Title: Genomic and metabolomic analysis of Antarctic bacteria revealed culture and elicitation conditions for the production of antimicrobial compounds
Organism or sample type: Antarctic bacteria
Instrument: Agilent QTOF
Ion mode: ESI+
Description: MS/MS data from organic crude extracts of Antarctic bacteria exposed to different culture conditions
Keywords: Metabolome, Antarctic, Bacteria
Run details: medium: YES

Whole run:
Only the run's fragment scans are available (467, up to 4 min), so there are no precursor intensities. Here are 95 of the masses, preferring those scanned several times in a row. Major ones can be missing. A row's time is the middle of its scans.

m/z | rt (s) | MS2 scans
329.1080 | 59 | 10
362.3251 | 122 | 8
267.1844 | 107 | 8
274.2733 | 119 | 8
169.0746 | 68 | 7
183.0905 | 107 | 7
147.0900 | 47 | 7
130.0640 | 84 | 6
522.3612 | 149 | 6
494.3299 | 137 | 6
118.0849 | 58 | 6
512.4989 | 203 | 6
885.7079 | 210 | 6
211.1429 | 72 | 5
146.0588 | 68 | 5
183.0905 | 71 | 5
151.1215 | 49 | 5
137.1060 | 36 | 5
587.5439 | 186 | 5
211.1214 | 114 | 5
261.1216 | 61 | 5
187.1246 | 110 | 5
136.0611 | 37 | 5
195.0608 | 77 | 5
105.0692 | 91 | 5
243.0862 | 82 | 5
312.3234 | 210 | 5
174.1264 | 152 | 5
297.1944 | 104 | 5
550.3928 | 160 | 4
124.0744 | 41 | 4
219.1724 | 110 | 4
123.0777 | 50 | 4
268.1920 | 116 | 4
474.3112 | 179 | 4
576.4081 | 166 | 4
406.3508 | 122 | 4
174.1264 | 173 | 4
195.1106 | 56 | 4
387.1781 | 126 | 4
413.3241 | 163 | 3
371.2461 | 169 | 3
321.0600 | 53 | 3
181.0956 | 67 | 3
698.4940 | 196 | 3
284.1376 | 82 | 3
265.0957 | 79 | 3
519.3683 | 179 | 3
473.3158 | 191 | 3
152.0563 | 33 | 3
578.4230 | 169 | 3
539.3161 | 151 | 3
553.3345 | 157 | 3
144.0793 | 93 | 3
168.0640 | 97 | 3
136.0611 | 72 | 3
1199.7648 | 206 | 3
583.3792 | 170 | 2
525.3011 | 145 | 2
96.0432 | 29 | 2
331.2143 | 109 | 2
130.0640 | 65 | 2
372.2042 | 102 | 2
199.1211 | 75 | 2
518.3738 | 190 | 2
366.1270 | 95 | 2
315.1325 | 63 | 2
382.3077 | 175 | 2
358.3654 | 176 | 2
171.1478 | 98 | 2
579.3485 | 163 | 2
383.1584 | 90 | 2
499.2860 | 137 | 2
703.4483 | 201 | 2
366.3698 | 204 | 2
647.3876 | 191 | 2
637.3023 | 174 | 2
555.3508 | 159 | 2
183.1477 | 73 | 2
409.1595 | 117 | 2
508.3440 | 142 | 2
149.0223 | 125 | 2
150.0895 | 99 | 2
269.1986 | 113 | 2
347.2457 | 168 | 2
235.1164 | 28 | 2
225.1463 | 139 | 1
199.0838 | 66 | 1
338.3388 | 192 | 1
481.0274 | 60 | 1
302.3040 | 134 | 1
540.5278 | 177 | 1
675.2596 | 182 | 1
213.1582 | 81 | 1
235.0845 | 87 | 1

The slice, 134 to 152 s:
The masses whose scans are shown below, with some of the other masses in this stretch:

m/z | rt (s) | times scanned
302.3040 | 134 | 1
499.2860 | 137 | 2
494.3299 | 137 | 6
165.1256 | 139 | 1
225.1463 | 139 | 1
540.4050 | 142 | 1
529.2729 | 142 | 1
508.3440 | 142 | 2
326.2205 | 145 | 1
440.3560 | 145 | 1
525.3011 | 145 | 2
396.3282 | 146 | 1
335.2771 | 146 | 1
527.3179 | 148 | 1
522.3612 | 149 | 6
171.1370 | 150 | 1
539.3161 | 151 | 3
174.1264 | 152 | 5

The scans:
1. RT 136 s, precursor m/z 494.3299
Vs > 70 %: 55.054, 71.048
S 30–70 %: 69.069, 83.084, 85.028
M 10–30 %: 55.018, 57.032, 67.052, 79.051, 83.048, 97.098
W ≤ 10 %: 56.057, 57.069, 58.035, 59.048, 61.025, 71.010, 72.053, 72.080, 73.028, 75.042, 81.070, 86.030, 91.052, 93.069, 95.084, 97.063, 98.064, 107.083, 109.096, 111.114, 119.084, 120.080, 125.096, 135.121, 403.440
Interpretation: C24H48NO9+; most likely C24H44O9 as [M+NH4]+. No structure assigned.
Fragment ions: 55.018 C3H3O+; 55.054 C4H7+; 57.032 C3H5O+; 57.069 C4H9+; 59.048 C3H7O+; 67.052 C5H7+; 69.069 C5H9+; 71.048 C4H7O+; 73.028 C3H5O2+; 81.070 C6H9+; 83.048 C5H7O+; 85.028 C4H5O2+; 93.069 C7H9+; 95.084 C7H11+; 119.084 C9H11+; 125.096 C8H13O+

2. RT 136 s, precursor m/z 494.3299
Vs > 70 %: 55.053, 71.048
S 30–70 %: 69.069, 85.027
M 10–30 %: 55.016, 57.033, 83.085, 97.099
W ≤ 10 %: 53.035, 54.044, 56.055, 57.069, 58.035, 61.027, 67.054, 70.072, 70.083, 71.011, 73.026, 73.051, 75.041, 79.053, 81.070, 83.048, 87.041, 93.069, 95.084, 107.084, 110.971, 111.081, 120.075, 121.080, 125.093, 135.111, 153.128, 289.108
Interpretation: C24H48NO9+; most likely C24H44O9 as [M+NH4]+. No structure assigned.
Fragment ions: 55.016 C3H3O+; 55.053 C4H7+; 57.033 C3H5O+; 57.069 C4H9+; 67.054 C5H7+; 69.069 C5H9+; 71.048 C4H7O+; 79.053 C6H7+; 81.070 C6H9+; 83.048 C5H7O+; 83.085 C6H11+; 85.027 C4H5O2+; 93.069 C7H9+; 97.099 C7H13+; 107.084 C8H11+

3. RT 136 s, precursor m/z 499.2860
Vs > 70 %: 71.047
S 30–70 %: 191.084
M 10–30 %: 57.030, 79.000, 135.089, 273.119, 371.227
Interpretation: Comes out with scan 1, and the two masses fit one molecule, C24H44O9, as [M+NH4]+ there and [M+Na]+ here. The ion is then C24H44NaO9+.
Fragment ions: 71.047 C4H7O+; 273.119 C9H21O9+; 371.227 C16H35O9+ (loss of C8H9Na)

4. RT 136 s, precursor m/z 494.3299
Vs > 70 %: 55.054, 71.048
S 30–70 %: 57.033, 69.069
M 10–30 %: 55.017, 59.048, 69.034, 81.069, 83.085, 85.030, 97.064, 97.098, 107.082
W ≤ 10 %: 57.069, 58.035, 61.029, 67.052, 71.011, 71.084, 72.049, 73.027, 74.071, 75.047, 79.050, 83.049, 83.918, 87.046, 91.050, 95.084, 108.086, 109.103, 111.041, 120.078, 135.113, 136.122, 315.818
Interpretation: C24H48NO9+; most likely C24H44O9 as [M+NH4]+. No structure assigned.
Fragment ions: 55.017 C3H3O+; 55.054 C4H7+; 57.033 C3H5O+; 57.069 C4H9+; 59.048 C3H7O+; 67.052 C5H7+; 69.034 C4H5O+; 69.069 C5H9+; 71.048 C4H7O+; 73.027 C3H5O2+; 81.069 C6H9+; 83.049 C5H7O+; 83.085 C6H11+; 85.030 C4H5O2+; 95.084 C7H11+; 97.064 C6H9O+

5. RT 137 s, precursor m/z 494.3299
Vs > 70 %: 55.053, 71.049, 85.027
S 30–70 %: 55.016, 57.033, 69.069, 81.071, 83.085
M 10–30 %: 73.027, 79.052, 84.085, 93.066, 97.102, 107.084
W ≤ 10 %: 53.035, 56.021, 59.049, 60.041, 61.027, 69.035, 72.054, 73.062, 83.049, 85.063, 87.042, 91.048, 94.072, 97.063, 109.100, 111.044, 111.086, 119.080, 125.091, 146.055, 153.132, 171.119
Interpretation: C24H48NO9+; most likely C24H44O9 as [M+NH4]+. No structure assigned.
Fragment ions: 55.016 C3H3O+; 55.053 C4H7+; 57.033 C3H5O+; 59.049 C3H7O+; 61.027 C2H5O2+; 69.035 C4H5O+; 69.069 C5H9+; 71.049 C4H7O+; 73.027 C3H5O2+; 79.052 C6H7+; 81.071 C6H9+; 83.049 C5H7O+; 83.085 C6H11+; 85.027 C4H5O2+; 85.063 C5H9O+; 97.063 C6H9O+; 97.102 C7H13+; 107.084 C8H11+; 109.100 C8H13+; 111.044 C6H7O2+

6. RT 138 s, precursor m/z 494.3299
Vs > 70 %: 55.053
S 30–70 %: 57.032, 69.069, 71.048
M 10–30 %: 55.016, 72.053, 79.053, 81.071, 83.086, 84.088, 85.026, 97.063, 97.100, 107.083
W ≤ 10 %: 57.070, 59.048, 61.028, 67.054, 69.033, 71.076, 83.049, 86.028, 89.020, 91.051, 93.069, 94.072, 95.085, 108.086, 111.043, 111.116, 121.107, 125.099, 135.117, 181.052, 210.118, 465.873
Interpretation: C24H48NO9+; most likely C24H44O9 as [M+NH4]+. No structure assigned.
Fragment ions: 55.016 C3H3O+; 55.053 C4H7+; 57.032 C3H5O+; 57.070 C4H9+; 59.048 C3H7O+; 67.054 C5H7+; 69.069 C5H9+; 71.048 C4H7O+; 79.053 C6H7+; 81.071 C6H9+; 83.049 C5H7O+; 83.086 C6H11+; 93.069 C7H9+; 95.085 C7H11+; 97.063 C6H9O+; 97.100 C7H13+; 111.116 C8H15+

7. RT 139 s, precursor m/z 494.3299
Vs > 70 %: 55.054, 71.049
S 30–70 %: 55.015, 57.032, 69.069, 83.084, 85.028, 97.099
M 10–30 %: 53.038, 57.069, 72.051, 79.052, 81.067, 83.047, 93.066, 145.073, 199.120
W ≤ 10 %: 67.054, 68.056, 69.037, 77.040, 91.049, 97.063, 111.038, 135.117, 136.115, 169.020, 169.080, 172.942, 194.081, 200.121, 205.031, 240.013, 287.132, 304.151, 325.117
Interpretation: C24H48NO9+; most likely C24H44O9 as [M+NH4]+. No structure assigned.
Fragment ions: 53.038 C4H5+; 55.054 C4H7+; 57.032 C3H5O+; 57.069 C4H9+; 67.054 C5H7+; 69.069 C5H9+; 71.049 C4H7O+; 79.052 C6H7+; 83.084 C6H11+; 85.028 C4H5O2+; 135.117 C10H15+; 194.081 C10H12NO3+; 287.132 C10H23O9+

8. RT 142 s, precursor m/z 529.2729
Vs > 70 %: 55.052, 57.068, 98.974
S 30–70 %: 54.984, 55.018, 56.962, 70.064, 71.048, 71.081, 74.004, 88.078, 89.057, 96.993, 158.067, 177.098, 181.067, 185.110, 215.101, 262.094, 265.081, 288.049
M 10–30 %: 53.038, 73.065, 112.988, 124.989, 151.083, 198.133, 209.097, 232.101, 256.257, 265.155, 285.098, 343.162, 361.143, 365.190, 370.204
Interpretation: Low-mass fragments fit 70.064 C4H8N+, 55.018 C3H3O+. Possible markers: 70.064 (proline immonium). Formula: undetermined. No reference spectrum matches.

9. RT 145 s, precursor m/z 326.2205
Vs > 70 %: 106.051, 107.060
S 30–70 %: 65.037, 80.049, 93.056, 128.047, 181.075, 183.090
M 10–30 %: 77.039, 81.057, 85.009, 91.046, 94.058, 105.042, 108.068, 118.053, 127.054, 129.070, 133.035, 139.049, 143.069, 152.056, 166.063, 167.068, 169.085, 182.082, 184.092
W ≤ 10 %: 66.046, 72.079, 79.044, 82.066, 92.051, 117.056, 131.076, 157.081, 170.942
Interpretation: Low-mass fragments fit 129.070 C10H9+, 82.066 C5H8N+, 77.039 C6H5+. Formula: undetermined. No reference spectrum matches.

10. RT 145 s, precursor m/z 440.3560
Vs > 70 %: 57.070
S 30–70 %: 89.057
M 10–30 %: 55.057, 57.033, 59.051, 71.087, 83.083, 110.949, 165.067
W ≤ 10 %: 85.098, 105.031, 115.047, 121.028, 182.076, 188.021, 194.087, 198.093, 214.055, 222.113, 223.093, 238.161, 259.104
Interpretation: C22H50NO7+; most likely C22H46O7 as [M+NH4]+. No structure assigned. A better scan would help confirm this.
Fragment ions: 57.033 C3H5O+; 57.070 C4H9+; 71.087 C5H11+
Possible structures for C22H46O7 [M+NH4]+ (probability): CCCCCCCCCCOCCOCCOCCOCCOCCOCCO 0.47; CC(C)CCCCCCCOCCOCCOCCOCCOCCOCCO 0.04; other 0.49

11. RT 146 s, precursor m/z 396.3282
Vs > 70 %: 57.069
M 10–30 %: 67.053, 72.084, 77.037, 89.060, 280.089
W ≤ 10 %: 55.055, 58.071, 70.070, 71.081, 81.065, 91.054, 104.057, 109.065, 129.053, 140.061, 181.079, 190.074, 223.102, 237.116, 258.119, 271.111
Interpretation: C20H46NO6+; most likely C20H42O6 as [M+NH4]+. No structure assigned. Likely class: Organooxygen compounds. A better scan would help confirm this.
Fragment ions: 55.055 C4H7+; 57.069 C4H9+; 67.053 C5H7+; 77.037 C6H5+; 89.060 C4H9O2+; 91.054 C7H7+; 129.053 C6H9O3+

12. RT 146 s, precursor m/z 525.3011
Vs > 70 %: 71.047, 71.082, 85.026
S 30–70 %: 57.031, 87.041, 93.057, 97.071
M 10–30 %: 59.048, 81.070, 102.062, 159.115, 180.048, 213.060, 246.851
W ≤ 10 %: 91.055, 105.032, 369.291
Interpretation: Low-mass fragments fit 81.070 C6H9+, 59.048 C3H7O+. Formula: undetermined. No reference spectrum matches.

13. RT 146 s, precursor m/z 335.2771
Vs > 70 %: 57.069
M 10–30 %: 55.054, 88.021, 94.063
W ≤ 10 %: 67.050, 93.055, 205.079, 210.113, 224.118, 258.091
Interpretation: C18H39O5+; most likely C18H38O5 as [M+H]+. No structure assigned. A better scan would help confirm this.
Fragment ions: 55.054 C4H7+; 57.069 C4H9+; 93.055 C3H9O3+
Possible structures for C18H38O5 [M+H]+ (probability): 2-[2-[2-(2-decoxyethoxy)ethoxy]ethoxy]ethanol, CCCCCCCCCCOCCOCCOCCOCCO 0.42; 2-[2-[2-[2-(3-methylnonoxy)ethoxy]ethoxy]ethoxy]ethanol, CCCCCCC(C)CCOCCOCCOCCOCCO 0.05; other 0.53

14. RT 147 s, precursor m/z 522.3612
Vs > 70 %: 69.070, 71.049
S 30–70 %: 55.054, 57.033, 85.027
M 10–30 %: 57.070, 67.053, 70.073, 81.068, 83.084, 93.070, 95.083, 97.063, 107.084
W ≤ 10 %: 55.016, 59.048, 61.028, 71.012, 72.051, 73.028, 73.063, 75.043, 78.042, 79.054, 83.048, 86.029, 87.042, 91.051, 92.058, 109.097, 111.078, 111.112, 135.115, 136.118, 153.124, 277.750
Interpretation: C26H52NO9+; most likely C26H48O9 as [M+NH4]+. No structure assigned. Likely class: Fatty Acyls.
Fragment ions: 55.016 C3H3O+; 55.054 C4H7+; 57.033 C3H5O+; 57.070 C4H9+; 67.053 C5H7+; 69.070 C5H9+; 71.049 C4H7O+; 79.054 C6H7+; 81.068 C6H9+; 83.048 C5H7O+; 83.084 C6H11+; 85.027 C4H5O2+; 87.042 C4H7O2+; 93.070 C7H9+; 107.084 C8H11+; 135.115 C10H15+

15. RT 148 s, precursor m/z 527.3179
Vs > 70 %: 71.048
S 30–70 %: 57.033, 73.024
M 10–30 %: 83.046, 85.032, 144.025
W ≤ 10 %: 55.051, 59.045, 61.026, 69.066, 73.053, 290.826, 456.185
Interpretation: Appears at about the same time as scan 14, and together they fit one molecule, C26H48O9, as [M+NH4]+ there and [M+Na]+ here. That would make the ion C26H48NaO9+.
Fragment ions: 57.033 C3H5O+; 71.048 C4H7O+; 83.046 C3H8NaO+

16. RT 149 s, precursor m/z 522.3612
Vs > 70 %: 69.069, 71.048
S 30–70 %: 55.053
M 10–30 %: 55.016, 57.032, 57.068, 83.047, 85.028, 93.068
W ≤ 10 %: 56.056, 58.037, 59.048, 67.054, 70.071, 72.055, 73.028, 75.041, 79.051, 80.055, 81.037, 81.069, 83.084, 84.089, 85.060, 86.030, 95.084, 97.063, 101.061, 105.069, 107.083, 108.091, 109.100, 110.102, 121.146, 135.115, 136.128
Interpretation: C26H52NO9+; most likely C26H48O9 as [M+NH4]+. No structure assigned. Likely class: Fatty Acyls.
Fragment ions: 55.016 C3H3O+; 55.053 C4H7+; 57.032 C3H5O+; 57.068 C4H9+; 59.048 C3H7O+; 67.054 C5H7+; 69.069 C5H9+; 71.048 C4H7O+; 73.028 C3H5O2+; 81.069 C6H9+; 83.084 C6H11+; 85.028 C4H5O2+; 95.084 C7H11+; 97.063 C6H9O+; 109.100 C8H13+

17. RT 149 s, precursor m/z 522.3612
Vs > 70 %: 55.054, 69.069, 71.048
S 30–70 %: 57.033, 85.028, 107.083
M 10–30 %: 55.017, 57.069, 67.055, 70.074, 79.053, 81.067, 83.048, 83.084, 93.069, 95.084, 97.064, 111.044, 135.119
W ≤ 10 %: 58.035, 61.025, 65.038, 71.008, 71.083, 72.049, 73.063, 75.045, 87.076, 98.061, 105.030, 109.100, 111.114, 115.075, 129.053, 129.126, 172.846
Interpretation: C26H52NO9+; most likely C26H48O9 as [M+NH4]+. No structure assigned. Likely class: Fatty Acyls.
Fragment ions: 55.017 C3H3O+; 55.054 C4H7+; 57.033 C3H5O+; 57.069 C4H9+; 67.055 C5H7+; 69.069 C5H9+; 71.048 C4H7O+; 73.063 C4H9O+; 79.053 C6H7+; 83.048 C5H7O+; 83.084 C6H11+; 85.028 C4H5O2+; 93.069 C7H9+; 95.084 C7H11+; 97.064 C6H9O+; 109.100 C8H13+; 111.044 C6H7O2+; 129.126 C8H17O+

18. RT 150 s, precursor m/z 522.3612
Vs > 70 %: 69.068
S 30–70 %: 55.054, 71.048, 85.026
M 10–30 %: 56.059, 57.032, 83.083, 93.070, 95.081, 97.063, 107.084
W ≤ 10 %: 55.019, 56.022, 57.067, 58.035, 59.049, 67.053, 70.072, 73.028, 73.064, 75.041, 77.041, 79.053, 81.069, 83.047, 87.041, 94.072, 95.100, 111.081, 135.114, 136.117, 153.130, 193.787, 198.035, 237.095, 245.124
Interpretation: C26H52NO9+; most likely C26H48O9 as [M+NH4]+. No structure assigned.
Fragment ions: 55.019 C3H3O+; 55.054 C4H7+; 57.032 C3H5O+; 59.049 C3H7O+; 67.053 C5H7+; 69.068 C5H9+; 71.048 C4H7O+; 73.028 C3H5O2+; 73.064 C4H9O+; 79.053 C6H7+; 81.069 C6H9+; 85.026 C4H5O2+; 93.070 C7H9+; 97.063 C6H9O+; 107.084 C8H11+; 111.081 C7H11O+; 237.095 C9H17O7+

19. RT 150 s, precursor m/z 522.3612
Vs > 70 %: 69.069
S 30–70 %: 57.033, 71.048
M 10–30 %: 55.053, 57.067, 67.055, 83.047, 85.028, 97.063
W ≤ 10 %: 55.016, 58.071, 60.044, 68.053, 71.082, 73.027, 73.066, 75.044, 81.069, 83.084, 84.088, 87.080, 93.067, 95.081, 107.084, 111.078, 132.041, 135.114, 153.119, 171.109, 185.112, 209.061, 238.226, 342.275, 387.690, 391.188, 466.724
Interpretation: C26H52NO9+; most likely C26H48O9 as [M+NH4]+. No structure assigned. Likely class: Fatty Acyls.
Fragment ions: 55.053 C4H7+; 57.033 C3H5O+; 67.055 C5H7+; 69.069 C5H9+; 71.048 C4H7O+; 73.027 C3H5O2+; 73.066 C4H9O+; 75.044 C3H7O2+; 83.084 C6H11+; 85.028 C4H5O2+; 87.080 C5H11O+; 97.063 C6H9O+; 107.084 C8H11+

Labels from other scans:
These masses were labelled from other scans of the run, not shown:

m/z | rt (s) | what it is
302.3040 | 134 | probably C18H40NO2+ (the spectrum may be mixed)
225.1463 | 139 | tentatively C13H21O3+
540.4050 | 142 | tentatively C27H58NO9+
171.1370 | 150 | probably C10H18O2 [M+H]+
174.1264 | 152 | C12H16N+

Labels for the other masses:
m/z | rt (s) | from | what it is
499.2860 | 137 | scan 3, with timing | probably [M+Na]+ of the molecule that gives 494.3299 (C24H44O9)
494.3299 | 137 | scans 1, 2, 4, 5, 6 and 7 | probably C24H44O9 [M+NH4]+
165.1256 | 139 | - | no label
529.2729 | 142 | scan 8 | no label
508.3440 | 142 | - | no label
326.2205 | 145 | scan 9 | no label
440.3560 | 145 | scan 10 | probably C22H46O7 [M+NH4]+
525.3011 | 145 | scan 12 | no label
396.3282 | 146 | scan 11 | probably C20H42O6 [M+NH4]+
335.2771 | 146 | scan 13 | probably C18H38O5 [M+H]+
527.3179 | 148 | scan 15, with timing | probably [M+Na]+ of the molecule that gives 522.3612 (C26H48O9)
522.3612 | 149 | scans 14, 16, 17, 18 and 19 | probably C26H48O9 [M+NH4]+
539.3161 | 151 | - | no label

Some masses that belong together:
- At 137 s, 2 masses probably come from one molecule, C24H44O9: 494.3299 [M+NH4]+ and 499.2860 [M+Na]+.
- At 149 s, 2 masses probably come from one molecule, C26H48O9: 522.3612 [M+NH4]+ and 527.3179 [M+Na]+.